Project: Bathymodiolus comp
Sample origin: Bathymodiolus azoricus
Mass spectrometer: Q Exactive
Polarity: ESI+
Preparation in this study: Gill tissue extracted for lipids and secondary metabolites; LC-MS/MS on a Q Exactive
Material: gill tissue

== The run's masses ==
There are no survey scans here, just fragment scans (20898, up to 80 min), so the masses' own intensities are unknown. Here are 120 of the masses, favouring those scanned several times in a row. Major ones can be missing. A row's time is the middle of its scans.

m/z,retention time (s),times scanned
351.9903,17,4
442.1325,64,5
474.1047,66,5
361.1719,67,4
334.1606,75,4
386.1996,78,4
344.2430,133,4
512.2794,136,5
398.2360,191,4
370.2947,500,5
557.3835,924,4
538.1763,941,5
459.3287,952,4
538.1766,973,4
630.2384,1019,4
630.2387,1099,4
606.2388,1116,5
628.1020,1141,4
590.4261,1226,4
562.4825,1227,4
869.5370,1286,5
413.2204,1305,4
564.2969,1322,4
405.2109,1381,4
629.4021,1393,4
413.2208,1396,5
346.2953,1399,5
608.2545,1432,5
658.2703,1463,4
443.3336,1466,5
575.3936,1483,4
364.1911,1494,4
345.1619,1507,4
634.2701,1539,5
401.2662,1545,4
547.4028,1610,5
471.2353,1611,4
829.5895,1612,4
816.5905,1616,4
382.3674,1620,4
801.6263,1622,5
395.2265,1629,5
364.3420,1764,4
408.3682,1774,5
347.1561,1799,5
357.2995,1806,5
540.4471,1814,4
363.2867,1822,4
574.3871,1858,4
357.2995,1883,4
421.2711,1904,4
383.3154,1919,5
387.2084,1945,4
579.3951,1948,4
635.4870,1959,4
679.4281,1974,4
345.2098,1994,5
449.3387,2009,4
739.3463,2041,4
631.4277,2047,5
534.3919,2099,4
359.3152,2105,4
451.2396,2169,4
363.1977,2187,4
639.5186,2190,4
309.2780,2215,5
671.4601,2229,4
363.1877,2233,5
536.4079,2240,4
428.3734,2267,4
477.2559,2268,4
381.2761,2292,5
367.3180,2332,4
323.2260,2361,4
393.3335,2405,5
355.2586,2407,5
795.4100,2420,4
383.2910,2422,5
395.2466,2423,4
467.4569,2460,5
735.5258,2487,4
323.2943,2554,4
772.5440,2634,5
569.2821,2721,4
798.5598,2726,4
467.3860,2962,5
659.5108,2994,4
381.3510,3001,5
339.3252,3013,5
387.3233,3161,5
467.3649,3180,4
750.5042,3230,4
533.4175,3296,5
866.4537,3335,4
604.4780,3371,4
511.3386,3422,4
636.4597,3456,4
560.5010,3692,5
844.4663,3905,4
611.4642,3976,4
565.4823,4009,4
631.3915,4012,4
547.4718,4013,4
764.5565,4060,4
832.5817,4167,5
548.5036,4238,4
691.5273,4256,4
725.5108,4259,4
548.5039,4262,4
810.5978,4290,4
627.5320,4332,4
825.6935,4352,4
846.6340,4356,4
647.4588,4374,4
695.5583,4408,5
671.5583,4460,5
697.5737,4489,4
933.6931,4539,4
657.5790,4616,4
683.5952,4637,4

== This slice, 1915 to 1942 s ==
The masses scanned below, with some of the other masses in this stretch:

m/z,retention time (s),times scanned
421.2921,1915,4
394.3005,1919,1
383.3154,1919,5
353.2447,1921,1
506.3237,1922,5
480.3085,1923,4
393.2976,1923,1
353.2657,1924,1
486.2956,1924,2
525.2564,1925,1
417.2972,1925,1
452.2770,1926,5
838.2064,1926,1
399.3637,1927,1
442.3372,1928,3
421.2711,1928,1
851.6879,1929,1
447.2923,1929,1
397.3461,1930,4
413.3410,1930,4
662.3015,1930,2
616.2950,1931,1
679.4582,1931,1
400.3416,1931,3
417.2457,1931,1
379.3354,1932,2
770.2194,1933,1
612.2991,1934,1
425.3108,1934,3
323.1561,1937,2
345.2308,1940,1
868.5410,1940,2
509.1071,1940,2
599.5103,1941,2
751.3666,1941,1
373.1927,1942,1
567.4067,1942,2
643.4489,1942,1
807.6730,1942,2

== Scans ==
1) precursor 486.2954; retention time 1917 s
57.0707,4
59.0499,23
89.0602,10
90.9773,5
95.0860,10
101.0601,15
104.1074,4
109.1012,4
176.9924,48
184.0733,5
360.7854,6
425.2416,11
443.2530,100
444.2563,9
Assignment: Probably LPE O-18:2, C23H46NO6P, as [M+Na]+.
Assigned peaks:
- m/z 443.2530 C21H41NaO6P+ (C2H5N lost)
- m/z 176.9924 C3H7NaO5P+
- m/z 109.1012 C8H13+
- m/z 104.1074 C5H14NO+
- m/z 101.0601 C5H9O2+
- m/z 95.0860 C7H11+
- m/z 59.0499 C3H7O+
- m/z 57.0707 C4H9+

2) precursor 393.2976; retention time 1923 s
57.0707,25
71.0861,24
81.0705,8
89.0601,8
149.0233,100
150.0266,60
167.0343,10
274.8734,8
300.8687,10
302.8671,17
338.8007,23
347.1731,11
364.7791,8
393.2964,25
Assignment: Likely formula C22H42O4 ([M+Na]+, ion C22H42NaO4+).

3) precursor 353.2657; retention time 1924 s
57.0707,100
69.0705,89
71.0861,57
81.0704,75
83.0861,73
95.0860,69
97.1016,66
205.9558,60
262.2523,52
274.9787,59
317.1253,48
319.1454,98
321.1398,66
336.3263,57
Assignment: Fragments with one fitting formula: 97.1016 C7H13+, 95.0860 C7H11+, 83.0861 C6H11+, 81.0704 C6H9+, 71.0861 C5H11+, 69.0705 C5H9+, 57.0707 C4H9+.

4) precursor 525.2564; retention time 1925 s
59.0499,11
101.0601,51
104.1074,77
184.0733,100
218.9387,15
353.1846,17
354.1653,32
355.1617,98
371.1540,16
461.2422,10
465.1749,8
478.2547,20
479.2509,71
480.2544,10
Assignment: Fragments with one fitting formula: 104.1074 C5H14NO+, 101.0601 C5H9O2+, 59.0499 C3H7O+. Tentative formulas, best first: C24H37N4O9+, score 0.14.

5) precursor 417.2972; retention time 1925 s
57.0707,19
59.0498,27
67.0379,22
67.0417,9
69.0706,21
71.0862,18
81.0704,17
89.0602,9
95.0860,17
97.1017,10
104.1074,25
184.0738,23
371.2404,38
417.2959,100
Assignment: Fragments with one fitting formula: 104.1074 C5H14NO+, 97.1017 C7H13+, 95.0860 C7H11+, 89.0602 C4H9O2+, 81.0704 C6H9+, 71.0862 C5H11+, 69.0706 C5H9+, 59.0498 C3H7O+, 57.0707 C4H9+.

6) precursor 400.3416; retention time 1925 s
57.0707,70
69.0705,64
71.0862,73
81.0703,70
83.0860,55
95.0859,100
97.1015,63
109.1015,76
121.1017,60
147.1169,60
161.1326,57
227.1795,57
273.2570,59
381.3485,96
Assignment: Tentatively the lipid MG 20:2 (C23H42O4, [M+NH4]+).
Assigned peaks:
- m/z 161.1326 C12H17+
- m/z 147.1169 C11H15+
- m/z 121.1017 C9H13+
- m/z 109.1015 C8H13+
- m/z 97.1015 C7H13+
- m/z 95.0859 C7H11+
- m/z 83.0860 C6H11+
- m/z 81.0703 C6H9+
- m/z 71.0862 C5H11+
- m/z 69.0705 C5H9+
- m/z 57.0707 C4H9+

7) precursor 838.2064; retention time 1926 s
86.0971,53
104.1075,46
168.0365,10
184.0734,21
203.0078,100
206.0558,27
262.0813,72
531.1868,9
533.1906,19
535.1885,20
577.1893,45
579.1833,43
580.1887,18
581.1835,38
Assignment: Fragments with one fitting formula: 104.1075 C5H14NO+, 86.0971 C5H12N+.

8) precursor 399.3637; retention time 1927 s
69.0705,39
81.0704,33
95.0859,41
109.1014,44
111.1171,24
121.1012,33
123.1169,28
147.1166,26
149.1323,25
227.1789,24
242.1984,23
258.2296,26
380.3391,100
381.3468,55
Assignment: Likely formula C28H46O ([M+H]+, ion C28H47O+).
Ranked candidates for C28H46O [M+H]+:
- 0.09 CC(C)CC=CC(C)C1CCC2C3=CCC4C(C)C(O)CCC4(C)C3CCC21C
- 0.05 27-Nor-4alpha-methyl-5alpha-ergosta-8(14),22-dien-3beta-ol, CCC(C)C=CC(C)C1CCC2=C3CCC4C(C)C(O)CCC4(C)C3CCC21C
- 0.03 episterol, C=C(CCC(C)C1CCC2C3=CCC4CC(O)CCC4(C)C3CCC21C)C(C)C
- 0.83 something else
Assigned peaks:
- m/z 149.1323 C11H17+
- m/z 147.1166 C11H15+
- m/z 123.1169 C9H15+
- m/z 121.1012 C9H13+
- m/z 111.1171 C8H15+
- m/z 109.1014 C8H13+
- m/z 95.0859 C7H11+
- m/z 81.0704 C6H9+
- m/z 69.0705 C5H9+

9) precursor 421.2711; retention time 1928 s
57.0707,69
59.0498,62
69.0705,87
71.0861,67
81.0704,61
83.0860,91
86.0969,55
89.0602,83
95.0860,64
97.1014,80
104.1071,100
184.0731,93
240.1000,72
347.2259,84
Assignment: Fragments with one fitting formula: 104.1071 C5H14NO+, 97.1014 C7H13+, 95.0860 C7H11+, 89.0602 C4H9O2+, 86.0969 C5H12N+, 83.0860 C6H11+, 81.0704 C6H9+, 71.0861 C5H11+, 69.0705 C5H9+, 59.0498 C3H7O+, 57.0707 C4H9+. Tentative formulas, best first: C23H37N2O5+, score 0.09.

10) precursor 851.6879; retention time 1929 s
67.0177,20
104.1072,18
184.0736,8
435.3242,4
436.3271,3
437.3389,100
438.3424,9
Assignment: Fragments with one fitting formula: 104.1072 C5H14NO+, 67.0177 C4H3O+.

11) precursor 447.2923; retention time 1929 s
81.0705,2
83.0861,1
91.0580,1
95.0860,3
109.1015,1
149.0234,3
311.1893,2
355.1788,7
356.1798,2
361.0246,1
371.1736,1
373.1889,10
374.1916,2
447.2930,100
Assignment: Composition C21H44NaO8+; not identified further. Another ion of the same compound would help confirm this.

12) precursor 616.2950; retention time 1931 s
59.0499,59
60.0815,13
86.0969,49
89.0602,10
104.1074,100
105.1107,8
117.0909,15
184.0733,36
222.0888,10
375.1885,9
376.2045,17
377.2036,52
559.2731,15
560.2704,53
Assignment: Fragments with one fitting formula: 104.1074 C5H14NO+, 89.0602 C4H9O2+, 86.0969 C5H12N+, 60.0815 C3H10N+, 59.0499 C3H7O+. Tentative formulas, best first: C33H48NO6P2+, score 0.10.

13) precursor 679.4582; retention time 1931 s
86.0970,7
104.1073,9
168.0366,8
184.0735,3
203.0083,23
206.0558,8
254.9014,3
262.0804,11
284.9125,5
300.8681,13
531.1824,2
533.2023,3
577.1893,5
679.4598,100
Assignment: Fragments with one fitting formula: 104.1073 C5H14NO+, 86.0970 C5H12N+.

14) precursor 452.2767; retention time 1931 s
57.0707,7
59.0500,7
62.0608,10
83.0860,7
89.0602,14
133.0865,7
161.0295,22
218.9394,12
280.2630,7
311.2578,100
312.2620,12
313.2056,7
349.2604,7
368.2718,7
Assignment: Composition C21H43NO7P+; not identified further.
Assigned peaks:
- m/z 311.2578 C19H35O3+
- m/z 133.0865 C6H13O3+
- m/z 89.0602 C4H9O2+
- m/z 83.0860 C6H11+
- m/z 62.0608 C2H8NO+
- m/z 59.0500 C3H7O+
- m/z 57.0707 C4H9+

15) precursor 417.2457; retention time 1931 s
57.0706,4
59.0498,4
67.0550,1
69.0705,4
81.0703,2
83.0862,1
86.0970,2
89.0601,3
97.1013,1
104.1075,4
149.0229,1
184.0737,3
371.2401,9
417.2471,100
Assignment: Fragments with one fitting formula: 104.1075 C5H14NO+, 97.1013 C7H13+, 89.0601 C4H9O2+, 86.0970 C5H12N+, 83.0862 C6H11+, 81.0703 C6H9+, 69.0705 C5H9+, 67.0550 C5H7+, 59.0498 C3H7O+, 57.0706 C4H9+.

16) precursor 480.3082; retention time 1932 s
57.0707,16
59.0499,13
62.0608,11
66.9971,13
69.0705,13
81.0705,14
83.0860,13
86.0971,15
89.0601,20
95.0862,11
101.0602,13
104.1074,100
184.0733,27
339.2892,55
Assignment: Composition C23H47NO7P+; not identified further.
Assigned peaks:
- m/z 339.2892 C21H39O3+
- m/z 184.0733 C5H15NO4P+
- m/z 104.1074 C5H14NO+
- m/z 101.0602 C5H9O2+
- m/z 95.0862 C7H11+
- m/z 89.0601 C4H9O2+
- m/z 86.0971 C5H12N+
- m/z 83.0860 C6H11+
- m/z 81.0705 C6H9+
- m/z 69.0705 C5H9+
- m/z 62.0608 C2H8NO+
- m/z 59.0499 C3H7O+
- m/z 57.0707 C4H9+

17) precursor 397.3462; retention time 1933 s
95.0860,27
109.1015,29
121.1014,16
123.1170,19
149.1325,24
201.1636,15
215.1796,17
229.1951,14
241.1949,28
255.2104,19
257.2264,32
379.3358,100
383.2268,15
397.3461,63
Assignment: Composition C28H45O+; not identified further. Class: Steroids and steroid derivatives.
Assigned peaks:
- m/z 397.3461 precursor
- m/z 379.3358 C28H43+ (H2O lost)
- m/z 257.2264 C19H29+
- m/z 255.2104 C19H27+
- m/z 241.1949 C18H25+
- m/z 229.1951 C17H25+
- m/z 215.1796 C16H23+
- m/z 201.1636 C15H21+
- m/z 149.1325 C11H17+
- m/z 123.1170 C9H15+
- m/z 121.1014 C9H13+
- m/z 109.1015 C8H13+
- m/z 95.0860 C7H11+

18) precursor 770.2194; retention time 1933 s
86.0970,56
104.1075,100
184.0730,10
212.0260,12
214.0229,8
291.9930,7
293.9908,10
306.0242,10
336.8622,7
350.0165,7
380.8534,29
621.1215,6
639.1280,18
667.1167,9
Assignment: Fragments with one fitting formula: 104.1075 C5H14NO+, 86.0970 C5H12N+.

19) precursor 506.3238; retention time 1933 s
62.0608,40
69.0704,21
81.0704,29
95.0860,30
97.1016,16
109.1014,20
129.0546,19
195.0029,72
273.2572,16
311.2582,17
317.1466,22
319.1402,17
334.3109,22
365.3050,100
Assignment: [M+H]+ of LPE 20:2, C25H48NO7P (rule-based lipid annotation). Double-bond position and branching are not determined.
Assigned peaks:
- m/z 365.3050 C23H41O3+
- m/z 334.3109 C22H40NO+
- m/z 311.2582 C19H35O3+
- m/z 273.2572 C20H33+
- m/z 129.0546 C6H9O3+
- m/z 109.1014 C8H13+
- m/z 97.1016 C7H13+
- m/z 95.0860 C7H11+
- m/z 81.0704 C6H9+
- m/z 69.0704 C5H9+
- m/z 62.0608 C2H8NO+

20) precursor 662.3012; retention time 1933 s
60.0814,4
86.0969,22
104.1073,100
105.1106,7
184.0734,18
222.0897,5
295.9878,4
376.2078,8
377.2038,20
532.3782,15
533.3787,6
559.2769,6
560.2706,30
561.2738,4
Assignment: Fragments with one fitting formula: 104.1073 C5H14NO+, 86.0969 C5H12N+.

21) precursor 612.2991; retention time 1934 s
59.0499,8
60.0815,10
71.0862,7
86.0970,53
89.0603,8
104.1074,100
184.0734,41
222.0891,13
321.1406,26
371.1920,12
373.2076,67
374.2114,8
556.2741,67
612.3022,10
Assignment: Fragments with one fitting formula: 104.1074 C5H14NO+, 89.0603 C4H9O2+, 86.0970 C5H12N+, 71.0862 C5H11+, 60.0815 C3H10N+, 59.0499 C3H7O+.

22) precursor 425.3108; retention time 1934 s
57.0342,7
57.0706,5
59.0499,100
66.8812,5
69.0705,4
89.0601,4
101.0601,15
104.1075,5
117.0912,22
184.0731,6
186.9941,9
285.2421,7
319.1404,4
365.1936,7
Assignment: C21H44O8, [M+H]+: PPG (7) or an isomer (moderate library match). CC(COC(C)CO)OCC(C)OCC(C)OCC(C)OCC(C)OCC(C)O.
Assigned peaks:
- m/z 117.0912 C6H13O2+
- m/z 89.0601 C4H9O2+
- m/z 59.0499 C3H7O+
- m/z 57.0342 C3H5O+

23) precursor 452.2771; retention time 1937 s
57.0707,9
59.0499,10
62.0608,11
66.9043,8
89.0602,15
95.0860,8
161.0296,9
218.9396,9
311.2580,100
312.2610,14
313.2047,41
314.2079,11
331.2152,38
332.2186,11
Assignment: Level 3: LPE 16:1 | C21H42NO7P | [M+H]+.
Assigned peaks:
- m/z 331.2152 C20H29NO3+•
- m/z 313.2047 C20H27NO2+•
- m/z 311.2580 C19H35O3+
- m/z 95.0860 C7H11+
- m/z 89.0602 C4H9O2+
- m/z 62.0608 C2H8NO+
- m/z 59.0499 C3H7O+
- m/z 57.0707 C4H9+

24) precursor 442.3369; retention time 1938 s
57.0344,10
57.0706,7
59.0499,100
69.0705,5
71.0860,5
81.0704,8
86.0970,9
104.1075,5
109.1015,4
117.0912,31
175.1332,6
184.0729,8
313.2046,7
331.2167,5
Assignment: [M+NH4]+ of C21H44O8; probably PPG (7), CC(O)COC(C)COC(C)COC(C)COC(C)COC(C)COC(C)CO or a near isomer. Class: Organooxygen compounds.
Ranked candidates for C21H44O8 [M+NH4]+:
- 0.33 PPG (7), CC(O)COC(C)COC(C)COC(C)COC(C)COC(C)COC(C)CO
- 0.06 CC(O)COCC(C)OCC(C)OCC(C)OCC(C)OCC(C)OCC(C)O
- 0.61 something else
Assigned peaks:
- m/z 175.1332 C9H19O3+
- m/z 117.0912 C6H13O2+
- m/z 109.1015 C8H13+
- m/z 81.0704 C6H9+
- m/z 71.0860 C5H11+
- m/z 69.0705 C5H9+
- m/z 59.0499 C3H7O+
- m/z 57.0706 C4H9+
- m/z 57.0344 C3H5O+

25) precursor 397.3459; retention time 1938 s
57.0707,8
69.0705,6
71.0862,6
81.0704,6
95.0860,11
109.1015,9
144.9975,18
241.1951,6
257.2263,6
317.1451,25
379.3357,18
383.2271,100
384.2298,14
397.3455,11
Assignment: Likely formula C28H44O ([M+H]+, ion C28H45O+). Some main peaks are unassigned, so the spectrum may be mixed.

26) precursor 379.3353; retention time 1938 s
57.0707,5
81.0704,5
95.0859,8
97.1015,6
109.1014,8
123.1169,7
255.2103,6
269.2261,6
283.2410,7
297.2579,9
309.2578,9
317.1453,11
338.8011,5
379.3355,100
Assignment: Composition C28H43+; not identified further.
Assigned peaks:
- m/z 379.3355 precursor
- m/z 309.2578 C23H33+ (C5H10 lost)
- m/z 297.2579 C22H33+ (C6H10 lost)
- m/z 269.2261 C20H29+
- m/z 255.2103 C19H27+
- m/z 123.1169 C9H15+
- m/z 109.1014 C8H13+
- m/z 97.1015 C7H13+
- m/z 95.0859 C7H11+
- m/z 81.0704 C6H9+
- m/z 57.0707 C4H9+

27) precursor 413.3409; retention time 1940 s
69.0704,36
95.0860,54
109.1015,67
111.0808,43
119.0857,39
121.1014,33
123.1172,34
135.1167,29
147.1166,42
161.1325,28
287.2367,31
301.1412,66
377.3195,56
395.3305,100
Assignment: Likely formula C28H44O2 ([M+H]+, ion C28H45O2+).
Assigned peaks:
- m/z 395.3305 C28H43O+ (H2O lost)
- m/z 287.2367 C20H31O+
- m/z 161.1325 C12H17+
- m/z 147.1166 C11H15+
- m/z 135.1167 C10H15+
- m/z 123.1172 C9H15+
- m/z 121.1014 C9H13+
- m/z 119.0857 C9H11+
- m/z 111.0808 C7H11O+
- m/z 109.1015 C8H13+
- m/z 95.0860 C7H11+
- m/z 69.0704 C5H9+

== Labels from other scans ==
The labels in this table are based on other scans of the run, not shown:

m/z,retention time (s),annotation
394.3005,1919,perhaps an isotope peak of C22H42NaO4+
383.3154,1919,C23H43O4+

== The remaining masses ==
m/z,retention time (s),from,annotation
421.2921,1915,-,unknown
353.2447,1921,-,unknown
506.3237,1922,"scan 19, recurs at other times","LPE 20:2, C25H48NO7P [M+H]+ (perhaps background, or a peak's tail)"
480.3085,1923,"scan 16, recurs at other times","C23H47NO7P+ (perhaps background, or a peak's tail)"
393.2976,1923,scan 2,probably C22H42O4 [M+Na]+
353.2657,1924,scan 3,unknown
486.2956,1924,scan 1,"likely LPE O-18:2, C23H46NO6P [M+Na]+"
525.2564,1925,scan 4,unknown
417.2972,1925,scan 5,unknown
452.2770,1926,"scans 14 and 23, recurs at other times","LPE 16:1, C21H42NO7P [M+H]+ (perhaps background, or a peak's tail)"
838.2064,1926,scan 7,unknown
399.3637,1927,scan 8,probably C28H46O [M+H]+
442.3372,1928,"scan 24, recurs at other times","likely PPG (7) or an isomer, C21H44O8 [M+NH4]+, usually a lab contaminant (perhaps background, or a peak's tail)"
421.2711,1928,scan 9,unknown
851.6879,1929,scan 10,unknown
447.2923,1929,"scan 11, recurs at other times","probably C21H44NaO8+ (perhaps background, or a peak's tail)"
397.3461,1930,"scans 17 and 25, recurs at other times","probably C28H44O [M+H]+ (the spectrum may be mixed) (perhaps background, or a peak's tail)"
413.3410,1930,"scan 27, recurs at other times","probably C28H44O2 [M+H]+ (perhaps background, or a peak's tail)"
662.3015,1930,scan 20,unknown
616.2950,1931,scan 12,unknown
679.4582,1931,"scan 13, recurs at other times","unknown (perhaps background, or a peak's tail)"
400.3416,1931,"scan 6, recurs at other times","tentatively MG 20:2, C23H42O4 [M+NH4]+ (perhaps background, or a peak's tail)"
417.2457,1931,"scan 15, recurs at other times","unknown (perhaps background, or a peak's tail)"
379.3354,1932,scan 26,C28H43+
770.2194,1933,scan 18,unknown
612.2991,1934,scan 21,unknown
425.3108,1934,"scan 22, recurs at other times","tentatively PPG (7) or an isomer, C21H44O8 [M+H]+, usually a lab contaminant (perhaps background, or a peak's tail)"
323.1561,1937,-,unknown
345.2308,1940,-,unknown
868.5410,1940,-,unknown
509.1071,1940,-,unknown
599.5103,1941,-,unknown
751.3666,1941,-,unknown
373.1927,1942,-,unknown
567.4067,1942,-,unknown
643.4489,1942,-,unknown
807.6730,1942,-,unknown